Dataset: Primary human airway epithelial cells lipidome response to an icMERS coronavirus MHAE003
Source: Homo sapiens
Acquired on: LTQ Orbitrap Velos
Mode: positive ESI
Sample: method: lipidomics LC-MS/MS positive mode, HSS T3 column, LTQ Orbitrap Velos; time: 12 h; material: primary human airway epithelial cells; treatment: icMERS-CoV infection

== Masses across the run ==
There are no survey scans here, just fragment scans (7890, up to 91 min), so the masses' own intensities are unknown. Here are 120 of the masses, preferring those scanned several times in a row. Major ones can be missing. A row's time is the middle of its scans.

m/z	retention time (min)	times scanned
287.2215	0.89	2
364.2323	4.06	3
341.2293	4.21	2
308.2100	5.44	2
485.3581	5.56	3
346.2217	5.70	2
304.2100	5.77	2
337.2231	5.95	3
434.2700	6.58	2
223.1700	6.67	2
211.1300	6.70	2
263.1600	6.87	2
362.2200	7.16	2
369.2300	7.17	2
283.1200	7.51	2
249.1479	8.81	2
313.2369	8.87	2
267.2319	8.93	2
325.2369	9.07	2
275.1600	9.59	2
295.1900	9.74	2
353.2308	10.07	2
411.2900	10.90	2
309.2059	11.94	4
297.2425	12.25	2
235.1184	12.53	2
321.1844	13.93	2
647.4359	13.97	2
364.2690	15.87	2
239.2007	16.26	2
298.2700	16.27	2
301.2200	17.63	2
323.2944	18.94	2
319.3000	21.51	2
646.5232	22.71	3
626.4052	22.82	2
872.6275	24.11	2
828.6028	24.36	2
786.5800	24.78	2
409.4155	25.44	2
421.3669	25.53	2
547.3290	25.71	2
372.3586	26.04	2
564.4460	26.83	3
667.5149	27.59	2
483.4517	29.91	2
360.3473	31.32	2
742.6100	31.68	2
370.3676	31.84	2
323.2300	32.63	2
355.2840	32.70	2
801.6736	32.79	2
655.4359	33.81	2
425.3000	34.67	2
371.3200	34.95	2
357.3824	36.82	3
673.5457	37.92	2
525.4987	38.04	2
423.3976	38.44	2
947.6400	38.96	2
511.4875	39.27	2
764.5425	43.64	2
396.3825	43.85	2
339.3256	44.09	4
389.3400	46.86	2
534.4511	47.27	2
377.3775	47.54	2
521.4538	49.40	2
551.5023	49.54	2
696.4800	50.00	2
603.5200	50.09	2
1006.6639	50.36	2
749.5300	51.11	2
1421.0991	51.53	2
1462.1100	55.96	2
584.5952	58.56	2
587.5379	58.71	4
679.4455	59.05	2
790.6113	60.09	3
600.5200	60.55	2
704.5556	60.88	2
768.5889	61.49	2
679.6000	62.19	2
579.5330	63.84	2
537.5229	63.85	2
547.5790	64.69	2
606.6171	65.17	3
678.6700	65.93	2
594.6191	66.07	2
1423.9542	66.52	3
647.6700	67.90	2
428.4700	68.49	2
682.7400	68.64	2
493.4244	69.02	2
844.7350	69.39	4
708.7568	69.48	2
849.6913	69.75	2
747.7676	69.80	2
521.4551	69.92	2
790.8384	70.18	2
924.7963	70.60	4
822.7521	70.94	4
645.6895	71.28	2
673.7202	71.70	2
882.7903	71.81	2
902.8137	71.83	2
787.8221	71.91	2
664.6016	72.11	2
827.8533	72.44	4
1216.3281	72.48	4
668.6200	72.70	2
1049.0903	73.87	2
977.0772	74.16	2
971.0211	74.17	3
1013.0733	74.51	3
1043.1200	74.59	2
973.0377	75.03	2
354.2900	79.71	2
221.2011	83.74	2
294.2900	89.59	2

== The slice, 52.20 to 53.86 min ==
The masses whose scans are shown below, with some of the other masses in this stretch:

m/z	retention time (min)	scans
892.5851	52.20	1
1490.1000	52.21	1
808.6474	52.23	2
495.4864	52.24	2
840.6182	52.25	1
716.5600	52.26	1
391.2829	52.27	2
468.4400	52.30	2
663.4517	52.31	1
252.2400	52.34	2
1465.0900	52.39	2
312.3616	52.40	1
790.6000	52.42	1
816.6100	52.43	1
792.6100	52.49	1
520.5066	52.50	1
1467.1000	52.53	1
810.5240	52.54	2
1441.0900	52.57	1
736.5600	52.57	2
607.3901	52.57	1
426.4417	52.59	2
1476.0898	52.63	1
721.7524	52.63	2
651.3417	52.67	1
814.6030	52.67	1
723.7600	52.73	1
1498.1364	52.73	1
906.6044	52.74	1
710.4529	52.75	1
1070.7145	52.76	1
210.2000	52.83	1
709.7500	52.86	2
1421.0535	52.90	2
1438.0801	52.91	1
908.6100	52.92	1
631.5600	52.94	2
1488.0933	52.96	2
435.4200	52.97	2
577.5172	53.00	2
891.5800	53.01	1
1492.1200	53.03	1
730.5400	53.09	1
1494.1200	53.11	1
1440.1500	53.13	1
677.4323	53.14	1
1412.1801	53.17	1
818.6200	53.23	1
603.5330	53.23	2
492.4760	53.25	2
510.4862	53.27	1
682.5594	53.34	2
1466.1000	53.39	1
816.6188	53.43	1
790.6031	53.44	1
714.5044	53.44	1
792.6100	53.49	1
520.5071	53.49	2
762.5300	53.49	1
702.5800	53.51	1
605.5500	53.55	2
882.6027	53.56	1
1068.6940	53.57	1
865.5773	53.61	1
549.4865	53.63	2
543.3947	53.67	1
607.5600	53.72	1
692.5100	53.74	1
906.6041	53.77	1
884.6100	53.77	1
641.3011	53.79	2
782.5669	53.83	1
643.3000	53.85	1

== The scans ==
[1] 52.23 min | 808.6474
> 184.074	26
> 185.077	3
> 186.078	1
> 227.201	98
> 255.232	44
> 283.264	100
[M+NH4]+ of C44H86O11; probably CCCCCCCCCCCCCCCC(=O)OCCOCCOCCOCCOCCOCCOCCOCCOC(=O)CCCCCCCCCCC or a near isomer. Class: Glycerolipids.
Assigned peaks: 283.264 C18H35O2+; 255.232 C16H31O2+; 227.201 C14H27O2+

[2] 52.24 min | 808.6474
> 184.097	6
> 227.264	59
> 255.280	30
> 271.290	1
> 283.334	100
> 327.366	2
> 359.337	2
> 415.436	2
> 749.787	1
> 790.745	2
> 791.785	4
Composition C44H90NO11+; not identified further. A better scan would help confirm this.

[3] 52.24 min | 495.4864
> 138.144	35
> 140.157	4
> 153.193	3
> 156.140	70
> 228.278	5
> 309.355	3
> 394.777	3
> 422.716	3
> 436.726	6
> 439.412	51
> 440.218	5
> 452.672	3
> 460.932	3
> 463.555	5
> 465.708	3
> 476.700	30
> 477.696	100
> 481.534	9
Composition C31H63N2O2+; not identified further. A better scan would help confirm this. Much of the strong signal is not assigned to this ion.

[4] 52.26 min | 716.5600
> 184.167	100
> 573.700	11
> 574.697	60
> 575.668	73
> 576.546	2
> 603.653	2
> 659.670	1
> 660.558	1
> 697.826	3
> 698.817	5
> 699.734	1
Ion formula probably C40H79NO7P+. A better scan would help confirm this. Much of the strong signal is not assigned to this ion.

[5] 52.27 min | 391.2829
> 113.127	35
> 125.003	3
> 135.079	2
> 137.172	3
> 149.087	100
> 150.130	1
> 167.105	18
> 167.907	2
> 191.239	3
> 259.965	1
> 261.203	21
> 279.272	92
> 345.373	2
Ion formula probably C24H39O4+. A better scan would help confirm this. Much of the strong signal is not assigned to this ion.

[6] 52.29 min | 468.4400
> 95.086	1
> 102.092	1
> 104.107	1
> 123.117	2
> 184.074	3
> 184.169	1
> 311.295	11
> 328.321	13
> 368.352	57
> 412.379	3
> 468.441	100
[M+H]+ of C29H57NO3; probably CCCCCCCCCCCCCCCCCC(=O)OCCN1C(C)(C)CC(O)CC1(C)C or a near isomer. Class: Fatty Acyls.
Assigned peaks: 468.441 C29H58NO3+ (precursor); 412.379 C25H50NO3+; 368.352 C23H46NO2+; 328.321 C20H42NO2+; 311.295 C20H39O2+

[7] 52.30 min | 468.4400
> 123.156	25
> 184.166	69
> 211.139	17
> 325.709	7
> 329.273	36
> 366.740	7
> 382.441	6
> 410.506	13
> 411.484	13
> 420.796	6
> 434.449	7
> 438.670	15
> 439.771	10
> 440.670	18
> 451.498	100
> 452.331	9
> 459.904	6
Composition C29H58NO3+; not identified further. A better scan would help confirm this. Much of the strong signal is not assigned to this ion.

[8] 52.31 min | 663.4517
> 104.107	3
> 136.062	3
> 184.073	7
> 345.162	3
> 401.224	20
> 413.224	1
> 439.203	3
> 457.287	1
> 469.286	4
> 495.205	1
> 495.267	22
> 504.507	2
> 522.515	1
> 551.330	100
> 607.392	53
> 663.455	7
[M+H]+ of C42H63O4P; probably Tris(2,4-di-tert-butylphenyl)phosphate, CC(C)(C)c1ccc(OP(=O)(Oc2ccc(C(C)(C)C)cc2C(C)(C)C)Oc2ccc(C(C)(C)C)cc2C(C)(C)C)c(C(C)(C)C)c1 or a near isomer. Class: Organic phosphoric acids and derivatives.
Assigned peaks: 663.455 C42H64O4P+ (precursor); 607.392 C38H56O4P+; 551.330 C34H48O4P+; 495.267 C30H40O4P+; 401.224 C24H34O3P+
Possible structures for C42H63O4P [M+H]+ (probability): Tris(2,4-di-tert-butylphenyl)phosphate, CC(C)(C)c1ccc(OP(=O)(Oc2ccc(C(C)(C)C)cc2C(C)(C)C)Oc2ccc(C(C)(C)C)cc2C(C)(C)C)c(C(C)(C)C)c1, p=37%; something else, p=63%

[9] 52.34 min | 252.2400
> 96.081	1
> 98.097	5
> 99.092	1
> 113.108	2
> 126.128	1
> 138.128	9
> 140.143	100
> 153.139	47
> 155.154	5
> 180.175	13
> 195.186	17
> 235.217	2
Likely formula C15H29N3 ([M+H]+, ion C15H30N3+).
Assigned peaks: 195.186 C12H23N2+; 180.175 C12H22N+; 155.154 C9H19N2+; 153.139 C9H17N2+; 140.143 C9H18N+; 138.128 C9H16N+; 98.097 C6H12N+

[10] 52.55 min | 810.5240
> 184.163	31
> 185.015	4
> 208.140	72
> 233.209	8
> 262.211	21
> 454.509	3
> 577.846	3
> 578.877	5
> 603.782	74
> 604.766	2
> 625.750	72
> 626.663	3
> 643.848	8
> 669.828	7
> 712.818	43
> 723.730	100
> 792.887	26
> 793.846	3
Composition C42H78NNaO10P+; not identified further. A better scan would help confirm this. Much of the strong signal is not assigned to this ion.

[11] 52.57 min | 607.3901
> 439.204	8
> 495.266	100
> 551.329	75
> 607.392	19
Ion formula probably C38H56O4P+.
Assigned peaks: 607.392 C38H56O4P+ (precursor); 551.329 C34H48O4P+; 495.266 C30H40O4P+; 439.204 C26H32O4P+
Possible structures for C38H55O4P [M+H]+ (probability): CC(C)(C)c1ccc(OP(=O)(Oc2ccc(C(C)(C)C)cc2C(C)(C)C)Oc2ccc(C(C)(C)C)cc2C(C)(C)C)cc1 (in silico), p=14%; something else, p=86%

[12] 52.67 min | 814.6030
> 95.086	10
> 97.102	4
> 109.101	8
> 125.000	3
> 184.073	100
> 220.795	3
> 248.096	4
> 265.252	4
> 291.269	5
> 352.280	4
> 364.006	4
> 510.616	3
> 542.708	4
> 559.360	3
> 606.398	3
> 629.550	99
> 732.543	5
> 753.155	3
By mass alone: 109.101 C8H13+, 95.086 C7H11+.

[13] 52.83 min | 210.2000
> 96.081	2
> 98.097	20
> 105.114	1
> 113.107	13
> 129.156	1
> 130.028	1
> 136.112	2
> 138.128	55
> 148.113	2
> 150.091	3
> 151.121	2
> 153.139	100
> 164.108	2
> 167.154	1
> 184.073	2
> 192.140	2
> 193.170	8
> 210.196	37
No confident match or formula.

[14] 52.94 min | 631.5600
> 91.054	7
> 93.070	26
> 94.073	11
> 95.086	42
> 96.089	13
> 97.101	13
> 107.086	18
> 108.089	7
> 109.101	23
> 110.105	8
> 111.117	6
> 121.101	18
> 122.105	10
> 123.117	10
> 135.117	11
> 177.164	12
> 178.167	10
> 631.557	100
By mass alone: 135.117 C10H15+, 123.117 C9H15+, 121.101 C9H13+, 111.117 C8H15+, 109.101 C8H13+, 107.086 C8H11+, 97.101 C7H13+, 95.086 C7H11+, 93.070 C7H9+, 91.054 C7H7+.

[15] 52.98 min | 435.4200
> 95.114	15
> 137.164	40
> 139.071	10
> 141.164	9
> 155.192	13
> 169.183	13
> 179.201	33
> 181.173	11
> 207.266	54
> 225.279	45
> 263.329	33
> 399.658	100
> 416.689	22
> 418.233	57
Composition C29H55O2+; not identified further. A better scan would help confirm this. Much of the strong signal is not assigned to this ion.

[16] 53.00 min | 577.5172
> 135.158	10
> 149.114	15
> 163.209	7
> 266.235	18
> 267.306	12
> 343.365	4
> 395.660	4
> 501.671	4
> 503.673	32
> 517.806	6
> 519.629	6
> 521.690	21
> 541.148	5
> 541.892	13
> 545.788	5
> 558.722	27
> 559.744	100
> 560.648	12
Reads as inorganic or metal-containing ion.

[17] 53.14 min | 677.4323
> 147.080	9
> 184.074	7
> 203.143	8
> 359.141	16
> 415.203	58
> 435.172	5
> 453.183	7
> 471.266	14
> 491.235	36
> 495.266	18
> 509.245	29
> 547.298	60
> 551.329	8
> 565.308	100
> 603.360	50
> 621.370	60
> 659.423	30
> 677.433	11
Ion formula probably C42H62O5P+.
Assigned peaks: 677.433 C42H62O5P+ (precursor); 659.423 C42H60O4P+; 621.370 C38H54O5P+; 603.360 C38H52O4P+; 565.308 C34H46O5P+; 551.329 C34H48O4P+; 547.298 C34H44O4P+; 509.245 C30H38O5P+; 495.266 C30H40O4P+; 491.235 C30H36O4P+; 471.266 C28H40O4P+; 453.183 C26H30O5P+; 435.172 C26H28O4P+; 415.203 C24H32O4P+; 359.141 C20H24O4P+; 203.143 C14H19O+; 147.080 C10H11O+

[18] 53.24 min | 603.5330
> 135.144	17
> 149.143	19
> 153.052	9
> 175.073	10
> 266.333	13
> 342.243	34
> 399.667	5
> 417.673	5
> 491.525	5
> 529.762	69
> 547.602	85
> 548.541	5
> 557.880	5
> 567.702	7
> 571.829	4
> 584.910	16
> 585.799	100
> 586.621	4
Ion formula probably C39H71O4+.

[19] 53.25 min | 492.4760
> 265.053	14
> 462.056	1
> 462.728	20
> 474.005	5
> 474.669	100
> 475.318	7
Composition C32H62NO2+; not identified further. A better scan would help confirm this. Much of the strong signal is not assigned to this ion.

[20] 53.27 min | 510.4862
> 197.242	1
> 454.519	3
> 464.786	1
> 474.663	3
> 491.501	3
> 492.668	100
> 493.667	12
Ion formula probably C32H64NO3+. A better scan would help confirm this. Much of the strong signal is not assigned to this ion.

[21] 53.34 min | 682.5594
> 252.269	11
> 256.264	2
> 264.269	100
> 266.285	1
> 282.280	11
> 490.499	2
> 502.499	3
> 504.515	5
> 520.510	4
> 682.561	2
Tentatively the lipid HexCer 34:1;O2 (C40H77NO8, [M+H-H2O]+).
Assigned peaks: 682.561 C40H76NO7+ (precursor); 504.515 C34H66NO+; 282.280 C18H36NO+; 264.269 C18H34N+; 252.269 C17H34N+

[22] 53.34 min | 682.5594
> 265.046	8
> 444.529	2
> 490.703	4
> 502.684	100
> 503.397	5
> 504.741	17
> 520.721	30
Composition C40H76NO7+; not identified further. A better scan would help confirm this. Much of the strong signal is not assigned to this ion.

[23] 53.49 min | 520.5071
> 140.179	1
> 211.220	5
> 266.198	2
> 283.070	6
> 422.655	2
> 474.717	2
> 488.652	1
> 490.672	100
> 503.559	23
Reads as inorganic or metal-containing ion.

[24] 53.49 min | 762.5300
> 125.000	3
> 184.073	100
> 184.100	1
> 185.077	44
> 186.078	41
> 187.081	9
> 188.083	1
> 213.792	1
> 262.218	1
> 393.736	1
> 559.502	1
Likely formula C40H76NO10P ([M+H]+, ion C40H77NO10P+). Class: Glycerophospholipids.
Assigned peaks: 184.073 C5H15NO4P+

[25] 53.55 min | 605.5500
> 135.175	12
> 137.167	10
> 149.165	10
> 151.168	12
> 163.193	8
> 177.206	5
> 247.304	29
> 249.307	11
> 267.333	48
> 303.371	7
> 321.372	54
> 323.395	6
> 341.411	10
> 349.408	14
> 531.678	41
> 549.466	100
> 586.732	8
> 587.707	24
Composition C39H73O4+; not identified further. A better scan would help confirm this.

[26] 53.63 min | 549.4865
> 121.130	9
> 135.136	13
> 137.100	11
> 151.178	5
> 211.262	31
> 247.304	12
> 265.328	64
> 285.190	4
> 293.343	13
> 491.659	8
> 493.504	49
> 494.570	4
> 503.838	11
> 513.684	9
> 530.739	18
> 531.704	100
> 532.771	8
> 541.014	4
Composition C35H65O4+; not identified further. A better scan would help confirm this.

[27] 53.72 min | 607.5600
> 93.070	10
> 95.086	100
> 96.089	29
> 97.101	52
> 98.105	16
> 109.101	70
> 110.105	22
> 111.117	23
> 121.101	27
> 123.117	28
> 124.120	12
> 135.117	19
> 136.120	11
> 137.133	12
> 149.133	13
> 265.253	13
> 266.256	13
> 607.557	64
By mass alone: 149.133 C11H17+, 137.133 C10H17+, 135.117 C10H15+, 123.117 C9H15+, 121.101 C9H13+, 111.117 C8H15+, 109.101 C8H13+, 97.101 C7H13+, 95.086 C7H11+, 93.070 C7H9+.

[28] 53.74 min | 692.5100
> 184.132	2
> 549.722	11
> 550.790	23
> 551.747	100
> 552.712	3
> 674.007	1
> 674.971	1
Reads as inorganic or metal-containing ion.

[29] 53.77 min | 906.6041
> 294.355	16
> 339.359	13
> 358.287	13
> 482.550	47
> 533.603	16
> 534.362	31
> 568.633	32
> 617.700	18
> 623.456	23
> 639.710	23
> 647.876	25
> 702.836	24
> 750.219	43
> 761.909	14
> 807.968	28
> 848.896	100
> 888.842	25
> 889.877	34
Ion formula probably C47H89NO13P+. Much of the strong signal is not assigned to this ion.

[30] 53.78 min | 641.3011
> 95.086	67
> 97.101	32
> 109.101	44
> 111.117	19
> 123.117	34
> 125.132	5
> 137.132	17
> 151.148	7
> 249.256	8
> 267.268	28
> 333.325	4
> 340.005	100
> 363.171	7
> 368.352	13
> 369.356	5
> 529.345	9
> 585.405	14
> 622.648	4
By mass alone: 151.148 C11H19+, 137.132 C10H17+, 123.117 C9H15+, 111.117 C8H15+, 109.101 C8H13+, 97.101 C7H13+, 95.086 C7H11+.

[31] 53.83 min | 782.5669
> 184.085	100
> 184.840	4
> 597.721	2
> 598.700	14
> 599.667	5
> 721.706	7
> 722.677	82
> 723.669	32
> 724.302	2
Ion formula probably C44H81NO8P+. A better scan would help confirm this. Much of the strong signal is not assigned to this ion.

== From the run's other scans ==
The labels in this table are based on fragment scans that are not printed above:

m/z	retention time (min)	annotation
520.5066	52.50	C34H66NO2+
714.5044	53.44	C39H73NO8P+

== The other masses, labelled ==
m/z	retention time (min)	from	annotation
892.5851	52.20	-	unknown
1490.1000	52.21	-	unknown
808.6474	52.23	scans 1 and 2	likely CCCCCCCCCCCCCCCC(=O)OCCOCCOCCOCCOCCOCCOCCOCCOC(=O)CCCCCCCCCCC or an isomer, C44H86O11 [M+NH4]+, usually a lab contaminant
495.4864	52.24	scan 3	probably C31H63N2O2+ (the spectrum may be mixed)
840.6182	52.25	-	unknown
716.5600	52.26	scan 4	tentatively C40H79NO7P+ (the spectrum may be mixed)
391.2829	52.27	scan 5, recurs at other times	tentatively C24H39O4+ (the spectrum may be mixed) (perhaps background, or a peak's tail)
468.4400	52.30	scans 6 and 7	likely CCCCCCCCCCCCCCCCCC(=O)OCCN1C(C)(C)CC(O)CC1(C)C or an isomer, C29H57NO3 [M+H]+, usually a lab contaminant
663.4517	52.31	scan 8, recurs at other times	likely Tris(2,4-di-tert-butylphenyl)phosphate or an isomer, C42H63O4P [M+H]+, usually a lab contaminant (perhaps background, or a peak's tail)
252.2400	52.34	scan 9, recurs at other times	probably C15H29N3 [M+H]+ (perhaps background, or a peak's tail)
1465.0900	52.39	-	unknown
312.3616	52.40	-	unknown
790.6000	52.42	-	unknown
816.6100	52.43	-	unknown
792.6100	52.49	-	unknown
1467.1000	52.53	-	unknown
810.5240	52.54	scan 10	probably C42H78NNaO10P+ (the spectrum may be mixed)
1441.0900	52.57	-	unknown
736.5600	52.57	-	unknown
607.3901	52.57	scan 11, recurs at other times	tentatively C38H56O4P+ (perhaps background, or a peak's tail)
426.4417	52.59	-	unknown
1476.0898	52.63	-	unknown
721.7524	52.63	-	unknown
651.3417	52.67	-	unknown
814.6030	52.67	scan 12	unknown
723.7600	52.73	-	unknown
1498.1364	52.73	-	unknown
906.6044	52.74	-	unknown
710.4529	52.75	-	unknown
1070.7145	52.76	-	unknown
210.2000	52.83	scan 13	unknown
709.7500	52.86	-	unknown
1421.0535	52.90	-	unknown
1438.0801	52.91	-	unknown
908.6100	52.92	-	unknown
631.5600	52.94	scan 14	unknown
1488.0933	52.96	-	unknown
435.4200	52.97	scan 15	probably C29H55O2+ (the spectrum may be mixed)
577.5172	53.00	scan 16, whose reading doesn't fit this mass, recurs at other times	unknown (perhaps background, or a peak's tail)
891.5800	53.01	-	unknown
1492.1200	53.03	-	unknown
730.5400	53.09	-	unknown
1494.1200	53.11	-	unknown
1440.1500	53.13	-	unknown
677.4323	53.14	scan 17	tentatively C42H62O5P+
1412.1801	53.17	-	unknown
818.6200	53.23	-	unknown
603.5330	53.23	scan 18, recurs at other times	tentatively C39H71O4+ (perhaps background, or a peak's tail)
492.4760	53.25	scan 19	probably C32H62NO2+ (the spectrum may be mixed)
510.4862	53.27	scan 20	tentatively C32H64NO3+ (the spectrum may be mixed)
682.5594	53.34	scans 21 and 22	tentatively HexCer 34:1;O2, C40H77NO8 [M+H-H2O]+
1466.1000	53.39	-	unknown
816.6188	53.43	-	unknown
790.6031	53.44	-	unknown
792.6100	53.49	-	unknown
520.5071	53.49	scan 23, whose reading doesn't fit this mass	unknown
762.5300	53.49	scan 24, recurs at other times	probably C40H76NO10P [M+H]+ (perhaps background, or a peak's tail)
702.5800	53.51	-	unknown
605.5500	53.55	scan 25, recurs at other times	probably C39H73O4+ (perhaps background, or a peak's tail)
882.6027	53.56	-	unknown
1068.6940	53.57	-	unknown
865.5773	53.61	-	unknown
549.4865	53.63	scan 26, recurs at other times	probably C35H65O4+ (perhaps background, or a peak's tail)
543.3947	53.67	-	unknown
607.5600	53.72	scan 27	unknown
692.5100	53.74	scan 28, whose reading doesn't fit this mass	unknown
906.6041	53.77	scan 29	tentatively C47H89NO13P+ (the spectrum may be mixed)
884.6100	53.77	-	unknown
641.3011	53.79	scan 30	unknown
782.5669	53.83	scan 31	tentatively C44H81NO8P+ (the spectrum may be mixed)
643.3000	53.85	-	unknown